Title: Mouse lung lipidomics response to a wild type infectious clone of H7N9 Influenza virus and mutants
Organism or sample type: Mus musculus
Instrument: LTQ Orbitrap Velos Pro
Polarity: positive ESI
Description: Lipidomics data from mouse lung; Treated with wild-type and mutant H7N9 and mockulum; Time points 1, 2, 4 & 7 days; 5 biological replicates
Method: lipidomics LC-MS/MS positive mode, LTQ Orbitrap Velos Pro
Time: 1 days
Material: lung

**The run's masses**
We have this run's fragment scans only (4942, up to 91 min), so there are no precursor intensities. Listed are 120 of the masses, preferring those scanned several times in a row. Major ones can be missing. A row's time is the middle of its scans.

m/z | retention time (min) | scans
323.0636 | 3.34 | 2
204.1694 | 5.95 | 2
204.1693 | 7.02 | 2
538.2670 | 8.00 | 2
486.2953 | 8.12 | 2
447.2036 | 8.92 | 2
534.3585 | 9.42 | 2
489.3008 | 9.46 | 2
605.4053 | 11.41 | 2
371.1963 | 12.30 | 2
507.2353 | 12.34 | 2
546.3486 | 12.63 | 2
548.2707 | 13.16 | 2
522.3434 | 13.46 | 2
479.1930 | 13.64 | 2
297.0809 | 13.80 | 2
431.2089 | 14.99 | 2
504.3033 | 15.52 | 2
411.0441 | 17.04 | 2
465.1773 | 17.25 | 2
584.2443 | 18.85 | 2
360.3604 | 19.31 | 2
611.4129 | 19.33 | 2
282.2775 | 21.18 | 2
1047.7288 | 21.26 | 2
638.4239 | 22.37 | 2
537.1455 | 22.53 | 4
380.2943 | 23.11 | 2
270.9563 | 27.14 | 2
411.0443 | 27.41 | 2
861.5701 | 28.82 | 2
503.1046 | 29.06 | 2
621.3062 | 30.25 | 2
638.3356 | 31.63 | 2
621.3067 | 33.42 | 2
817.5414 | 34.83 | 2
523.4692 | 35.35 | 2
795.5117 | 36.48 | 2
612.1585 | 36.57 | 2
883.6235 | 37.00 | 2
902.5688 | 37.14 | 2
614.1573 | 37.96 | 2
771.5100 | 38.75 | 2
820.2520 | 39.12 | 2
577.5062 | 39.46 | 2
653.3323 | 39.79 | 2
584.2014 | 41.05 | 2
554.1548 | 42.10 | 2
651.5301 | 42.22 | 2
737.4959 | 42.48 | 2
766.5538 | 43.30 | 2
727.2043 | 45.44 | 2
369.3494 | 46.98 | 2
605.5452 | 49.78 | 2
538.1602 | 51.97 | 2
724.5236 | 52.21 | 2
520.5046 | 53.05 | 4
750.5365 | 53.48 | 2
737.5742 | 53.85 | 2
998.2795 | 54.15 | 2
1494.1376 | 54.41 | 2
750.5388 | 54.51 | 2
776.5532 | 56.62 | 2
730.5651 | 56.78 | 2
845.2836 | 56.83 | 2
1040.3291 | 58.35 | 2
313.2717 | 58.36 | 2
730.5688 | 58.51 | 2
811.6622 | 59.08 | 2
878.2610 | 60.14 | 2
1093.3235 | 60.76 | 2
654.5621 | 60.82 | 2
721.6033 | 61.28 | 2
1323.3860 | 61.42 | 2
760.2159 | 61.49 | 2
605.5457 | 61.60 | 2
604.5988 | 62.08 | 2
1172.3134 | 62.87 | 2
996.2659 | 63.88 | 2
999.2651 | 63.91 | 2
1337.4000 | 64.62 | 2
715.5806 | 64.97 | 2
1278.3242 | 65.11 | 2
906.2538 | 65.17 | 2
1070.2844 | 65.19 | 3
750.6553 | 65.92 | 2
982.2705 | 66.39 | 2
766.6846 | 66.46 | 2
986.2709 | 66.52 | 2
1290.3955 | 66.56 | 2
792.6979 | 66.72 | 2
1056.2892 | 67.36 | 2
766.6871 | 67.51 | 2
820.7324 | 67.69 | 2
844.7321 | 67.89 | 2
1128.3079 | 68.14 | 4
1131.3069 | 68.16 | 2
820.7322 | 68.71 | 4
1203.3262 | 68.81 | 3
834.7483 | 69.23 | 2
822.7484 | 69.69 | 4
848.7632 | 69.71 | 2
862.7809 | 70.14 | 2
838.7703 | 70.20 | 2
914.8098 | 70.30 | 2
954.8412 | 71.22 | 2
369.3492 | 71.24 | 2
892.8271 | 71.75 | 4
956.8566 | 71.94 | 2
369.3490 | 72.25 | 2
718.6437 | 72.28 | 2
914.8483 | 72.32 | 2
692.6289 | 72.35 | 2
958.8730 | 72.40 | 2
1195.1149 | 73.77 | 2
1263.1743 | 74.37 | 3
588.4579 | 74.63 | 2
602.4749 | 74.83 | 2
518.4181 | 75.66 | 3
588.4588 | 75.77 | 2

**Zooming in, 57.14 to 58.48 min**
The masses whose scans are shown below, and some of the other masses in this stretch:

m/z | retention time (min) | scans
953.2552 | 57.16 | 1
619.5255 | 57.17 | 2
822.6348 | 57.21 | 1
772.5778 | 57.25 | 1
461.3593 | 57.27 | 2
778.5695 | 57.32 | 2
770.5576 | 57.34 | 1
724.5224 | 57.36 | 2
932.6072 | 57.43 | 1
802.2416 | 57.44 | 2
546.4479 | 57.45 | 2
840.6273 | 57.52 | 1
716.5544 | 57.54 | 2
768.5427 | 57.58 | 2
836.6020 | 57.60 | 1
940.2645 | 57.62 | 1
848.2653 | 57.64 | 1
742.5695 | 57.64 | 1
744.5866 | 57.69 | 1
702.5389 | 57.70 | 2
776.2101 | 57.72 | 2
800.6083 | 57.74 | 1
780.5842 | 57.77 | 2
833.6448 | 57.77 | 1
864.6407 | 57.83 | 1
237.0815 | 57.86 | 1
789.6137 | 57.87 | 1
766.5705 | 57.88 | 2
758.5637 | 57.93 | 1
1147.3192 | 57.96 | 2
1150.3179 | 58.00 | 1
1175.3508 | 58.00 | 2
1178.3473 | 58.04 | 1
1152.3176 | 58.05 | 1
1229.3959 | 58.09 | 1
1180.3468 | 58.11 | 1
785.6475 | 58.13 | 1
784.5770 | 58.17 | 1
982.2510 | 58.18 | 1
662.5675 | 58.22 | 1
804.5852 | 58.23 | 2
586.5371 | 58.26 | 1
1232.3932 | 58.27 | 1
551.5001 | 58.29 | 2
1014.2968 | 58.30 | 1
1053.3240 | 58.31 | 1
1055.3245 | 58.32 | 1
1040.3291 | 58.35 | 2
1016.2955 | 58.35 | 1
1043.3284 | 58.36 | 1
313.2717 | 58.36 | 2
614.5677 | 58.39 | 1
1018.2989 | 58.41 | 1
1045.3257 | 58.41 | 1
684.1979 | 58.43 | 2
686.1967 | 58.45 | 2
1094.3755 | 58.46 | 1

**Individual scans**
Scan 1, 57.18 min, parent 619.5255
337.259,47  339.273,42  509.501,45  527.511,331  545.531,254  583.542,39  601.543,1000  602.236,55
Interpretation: Composition C39H71O5+; not identified further. This scan alone may not settle the call. Some main peaks are unassigned, so the spectrum may be mixed.

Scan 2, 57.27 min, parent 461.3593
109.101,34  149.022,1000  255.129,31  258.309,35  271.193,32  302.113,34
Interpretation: Ion formula probably C29H49O4+.
Chance of each structure for C29H48O4 [M+H]+: 0.22 1-O-decyl 2-O-undecyl benzene-1,2-dicarboxylate, CCCCCCCCCCCOC(=O)c1ccccc1C(=O)OCCCCCCCCCC; 0.10 1-O-decyl 2-O-(9-methyldecyl) benzene-1,2-dicarboxylate, CCCCCCCCCCOC(=O)c1ccccc1C(=O)OCCCCCCCCC(C)C; 0.06 2-O-(8-methylnonyl) 1-O-undecyl benzene-1,2-dicarboxylate, CCCCCCCCCCCOC(=O)c1ccccc1C(=O)OCCCCCCCC(C)C; 0.03 CC(C)CCCCCCCCOC(=O)c1ccccc1C(=O)OCCCCCCCC(C)C; 0.59 other
Assigned peaks: m/z 149.022 C8H5O3+

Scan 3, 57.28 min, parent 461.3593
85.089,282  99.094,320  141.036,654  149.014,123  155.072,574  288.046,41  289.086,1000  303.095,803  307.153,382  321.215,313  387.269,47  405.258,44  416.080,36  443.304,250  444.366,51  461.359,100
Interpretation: Ion formula probably C29H49O4+. This scan alone may not settle the call. Some main peaks are unassigned, so the spectrum may be mixed.

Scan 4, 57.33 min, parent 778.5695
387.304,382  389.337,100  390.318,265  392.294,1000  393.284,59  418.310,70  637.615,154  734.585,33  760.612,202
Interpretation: Ion formula probably C45H81NO7P+.
Assigned peaks: m/z 387.304 C29H39+; m/z 392.294 C27H38NO+; m/z 418.310 C29H40NO+; m/z 637.615 C44H79NO+•

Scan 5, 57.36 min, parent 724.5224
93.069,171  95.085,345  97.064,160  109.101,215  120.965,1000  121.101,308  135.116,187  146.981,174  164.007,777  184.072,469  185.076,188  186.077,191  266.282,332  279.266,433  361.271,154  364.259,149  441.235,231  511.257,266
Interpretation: Composition C39H76NNaO7P+; not identified further. Likely class: Glycerophospholipids.
Assigned peaks: m/z 93.069 C7H9+; m/z 95.085 C7H11+; m/z 97.064 C6H9O+; m/z 109.101 C8H13+; m/z 121.101 C9H13+; m/z 135.116 C10H15+; m/z 146.981 C2H5NaO4P+; m/z 164.007 C2H8NNaO4P+; m/z 266.282 C18H36N+; m/z 279.266 C19H35O+; m/z 361.271 C23H37O3+; m/z 441.235 C21H39NaO6P+

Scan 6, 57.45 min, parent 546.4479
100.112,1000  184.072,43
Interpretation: Ion formula probably C34H60NO4+.
Assigned peaks: m/z 100.112 C6H14N+

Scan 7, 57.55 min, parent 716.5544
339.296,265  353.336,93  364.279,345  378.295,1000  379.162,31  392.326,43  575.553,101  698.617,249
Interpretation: Composition C40H79NO7P+; not identified further. This scan alone may not settle the call.

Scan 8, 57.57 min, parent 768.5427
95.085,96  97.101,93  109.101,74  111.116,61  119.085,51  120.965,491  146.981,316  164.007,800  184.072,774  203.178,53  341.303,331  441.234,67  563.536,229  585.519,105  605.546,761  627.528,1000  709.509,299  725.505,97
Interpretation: Precursor loses C2H8NO4P to 627.528. Small ions: 119.085 C9H11+, 111.116 C8H15+, 109.101 C8H13+, 97.101 C7H13+, 95.085 C7H11+. No formula scored well. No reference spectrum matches.

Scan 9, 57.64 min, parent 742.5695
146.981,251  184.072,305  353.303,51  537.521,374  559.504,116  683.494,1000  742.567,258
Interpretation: Ion formula probably C40H82NNaO7P+. Likely class: Glycerophospholipids. This scan alone may not settle the call.
Assigned peaks: m/z 146.981 C2H5NaO4P+; m/z 353.303 C22H41O3+; m/z 537.521 C35H69O3+; m/z 683.494 C37H73NaO7P+ (C3H9N lost); m/z 742.567 precursor

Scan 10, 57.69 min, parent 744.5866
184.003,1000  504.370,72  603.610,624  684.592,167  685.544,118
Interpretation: Ion formula probably C42H83NO7P+. This scan alone may not settle the call.

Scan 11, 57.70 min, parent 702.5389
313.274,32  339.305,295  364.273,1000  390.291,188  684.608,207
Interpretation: Ion formula probably C39H77NO7P+. This ion alone may not settle the call.

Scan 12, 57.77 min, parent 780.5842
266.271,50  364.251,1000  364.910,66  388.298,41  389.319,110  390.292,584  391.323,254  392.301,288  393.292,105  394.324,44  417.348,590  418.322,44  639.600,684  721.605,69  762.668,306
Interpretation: Composition C45H83NO7P+; not identified further. Likely class: Glycerophospholipids. This scan alone may not settle the call.
Assigned peaks: m/z 388.298 C28H38N+; m/z 389.319 C29H41+; m/z 391.323 C28H41N+•

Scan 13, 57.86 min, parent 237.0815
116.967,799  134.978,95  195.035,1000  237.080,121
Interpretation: Reads as inorganic or metal-containing ion.

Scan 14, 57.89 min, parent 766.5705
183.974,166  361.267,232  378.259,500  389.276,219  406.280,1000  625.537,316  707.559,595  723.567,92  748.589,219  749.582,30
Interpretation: Composition C44H81NO7P+; not identified further. This scan alone may not settle the call.

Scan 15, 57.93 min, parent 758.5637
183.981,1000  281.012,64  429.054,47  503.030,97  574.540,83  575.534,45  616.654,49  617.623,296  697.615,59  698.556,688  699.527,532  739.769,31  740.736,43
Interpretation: Ion formula probably C42H81NO8P+. This scan alone may not settle the call. Some main peaks are unassigned, so the spectrum may be mixed.

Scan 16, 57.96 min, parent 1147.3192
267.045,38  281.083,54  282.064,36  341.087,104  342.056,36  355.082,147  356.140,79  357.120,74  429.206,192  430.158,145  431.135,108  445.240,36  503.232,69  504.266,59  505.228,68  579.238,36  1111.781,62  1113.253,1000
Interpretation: Ion formula probably C54H60NaO26+. Some main peaks are unassigned, so the spectrum may be mixed.

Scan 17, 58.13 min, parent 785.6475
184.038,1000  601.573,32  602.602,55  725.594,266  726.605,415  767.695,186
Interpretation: Likely the lipid SM 40:2;O2 (C45H89N2O6P, [M+H]+). This scan alone may not settle the call.
Assigned peaks: m/z 184.038 C11H6NO2+; m/z 725.594 C42H82N2O5P+ (C3H8O lost)

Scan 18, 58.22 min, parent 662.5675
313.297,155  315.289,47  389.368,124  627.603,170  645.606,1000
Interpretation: Composition C41H76NO5+; not identified further. This scan alone may not settle the call. Some main peaks are unassigned, so the spectrum may be mixed.

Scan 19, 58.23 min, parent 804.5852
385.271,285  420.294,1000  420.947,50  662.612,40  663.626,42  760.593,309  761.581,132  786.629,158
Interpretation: Ion formula probably C47H83NO7P+.

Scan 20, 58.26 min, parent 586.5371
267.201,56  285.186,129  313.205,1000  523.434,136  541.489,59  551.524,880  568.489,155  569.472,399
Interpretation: Ion formula probably C35H72NO5+. This scan alone may not settle the call.

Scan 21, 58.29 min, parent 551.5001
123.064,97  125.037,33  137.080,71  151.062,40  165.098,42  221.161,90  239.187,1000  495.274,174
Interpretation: Composition C35H67O4+; not identified further. This scan alone may not settle the call.

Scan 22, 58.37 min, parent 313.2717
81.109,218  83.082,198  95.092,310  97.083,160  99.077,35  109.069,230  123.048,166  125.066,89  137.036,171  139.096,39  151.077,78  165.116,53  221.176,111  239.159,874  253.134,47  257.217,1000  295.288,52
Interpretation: Ion formula probably C19H37O3+. This scan alone may not settle the call. Some main peaks are unassigned, so the spectrum may be mixed.

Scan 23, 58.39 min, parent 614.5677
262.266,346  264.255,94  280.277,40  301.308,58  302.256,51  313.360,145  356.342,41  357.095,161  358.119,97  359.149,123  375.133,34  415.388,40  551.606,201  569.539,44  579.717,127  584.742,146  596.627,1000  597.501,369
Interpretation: Ion formula probably C37H76NO5+. Some main peaks are unassigned, so the spectrum may be mixed.

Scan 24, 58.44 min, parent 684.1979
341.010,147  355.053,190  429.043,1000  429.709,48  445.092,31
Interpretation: Reads as siloxane background ion. This scan alone may not settle the call.

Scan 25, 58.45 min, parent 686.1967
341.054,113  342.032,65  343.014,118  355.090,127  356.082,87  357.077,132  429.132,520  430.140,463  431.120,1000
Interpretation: Reads as siloxane background ion. This scan alone may not settle the call.

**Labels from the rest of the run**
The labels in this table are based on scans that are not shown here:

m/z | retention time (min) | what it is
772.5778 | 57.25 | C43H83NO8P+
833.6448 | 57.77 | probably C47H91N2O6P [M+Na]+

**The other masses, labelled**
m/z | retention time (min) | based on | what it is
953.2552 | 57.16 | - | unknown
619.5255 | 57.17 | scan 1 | probably C39H71O5+ (the spectrum may be mixed)
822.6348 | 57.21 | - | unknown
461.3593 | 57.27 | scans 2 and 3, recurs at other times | tentatively C29H49O4+ (perhaps background, or a peak's tail)
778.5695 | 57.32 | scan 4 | tentatively C45H81NO7P+
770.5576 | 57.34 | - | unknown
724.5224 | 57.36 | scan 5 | C39H76NNaO7P+
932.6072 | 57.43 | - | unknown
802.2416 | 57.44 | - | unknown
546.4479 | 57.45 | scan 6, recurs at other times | tentatively C34H60NO4+ (perhaps background, or a peak's tail)
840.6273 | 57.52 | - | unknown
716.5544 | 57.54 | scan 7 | probably C40H79NO7P+
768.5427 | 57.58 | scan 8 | unknown
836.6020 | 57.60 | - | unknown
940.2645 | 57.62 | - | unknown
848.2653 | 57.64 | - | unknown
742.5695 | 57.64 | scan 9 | tentatively C40H82NNaO7P+
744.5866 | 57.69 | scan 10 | tentatively C42H83NO7P+
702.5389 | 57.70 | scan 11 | tentatively C39H77NO7P+
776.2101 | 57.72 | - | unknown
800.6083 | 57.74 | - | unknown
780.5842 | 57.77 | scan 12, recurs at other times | probably C45H83NO7P+ (perhaps background, or a peak's tail)
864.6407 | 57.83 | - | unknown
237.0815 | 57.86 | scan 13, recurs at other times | probably an inorganic or metal-containing ion (perhaps background, or a peak's tail)
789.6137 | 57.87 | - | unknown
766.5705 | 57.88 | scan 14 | probably C44H81NO7P+
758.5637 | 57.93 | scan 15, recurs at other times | tentatively C42H81NO8P+ (the spectrum may be mixed) (perhaps background, or a peak's tail)
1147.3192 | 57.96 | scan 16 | tentatively C54H60NaO26+ (the spectrum may be mixed)
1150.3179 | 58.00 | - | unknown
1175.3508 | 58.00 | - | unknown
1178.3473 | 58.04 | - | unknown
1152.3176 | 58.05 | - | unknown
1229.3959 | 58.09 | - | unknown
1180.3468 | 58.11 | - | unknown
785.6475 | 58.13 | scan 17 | likely SM 40:2;O2, C45H89N2O6P [M+H]+
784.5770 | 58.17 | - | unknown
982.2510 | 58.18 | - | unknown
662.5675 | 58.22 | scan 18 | probably C41H76NO5+ (the spectrum may be mixed)
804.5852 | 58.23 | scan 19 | tentatively C47H83NO7P+
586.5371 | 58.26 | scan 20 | tentatively C35H72NO5+
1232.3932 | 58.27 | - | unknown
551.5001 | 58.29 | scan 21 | probably C35H67O4+
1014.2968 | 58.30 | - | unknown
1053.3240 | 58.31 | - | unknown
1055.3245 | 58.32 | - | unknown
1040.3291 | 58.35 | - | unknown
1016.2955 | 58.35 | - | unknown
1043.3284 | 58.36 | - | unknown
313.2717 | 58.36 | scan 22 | tentatively C19H37O3+ (the spectrum may be mixed)
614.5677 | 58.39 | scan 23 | tentatively C37H76NO5+ (the spectrum may be mixed)
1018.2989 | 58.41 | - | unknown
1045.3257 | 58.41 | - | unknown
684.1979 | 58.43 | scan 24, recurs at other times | probably a siloxane background ion (perhaps background, or a peak's tail)
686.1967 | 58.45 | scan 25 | probably a siloxane background ion
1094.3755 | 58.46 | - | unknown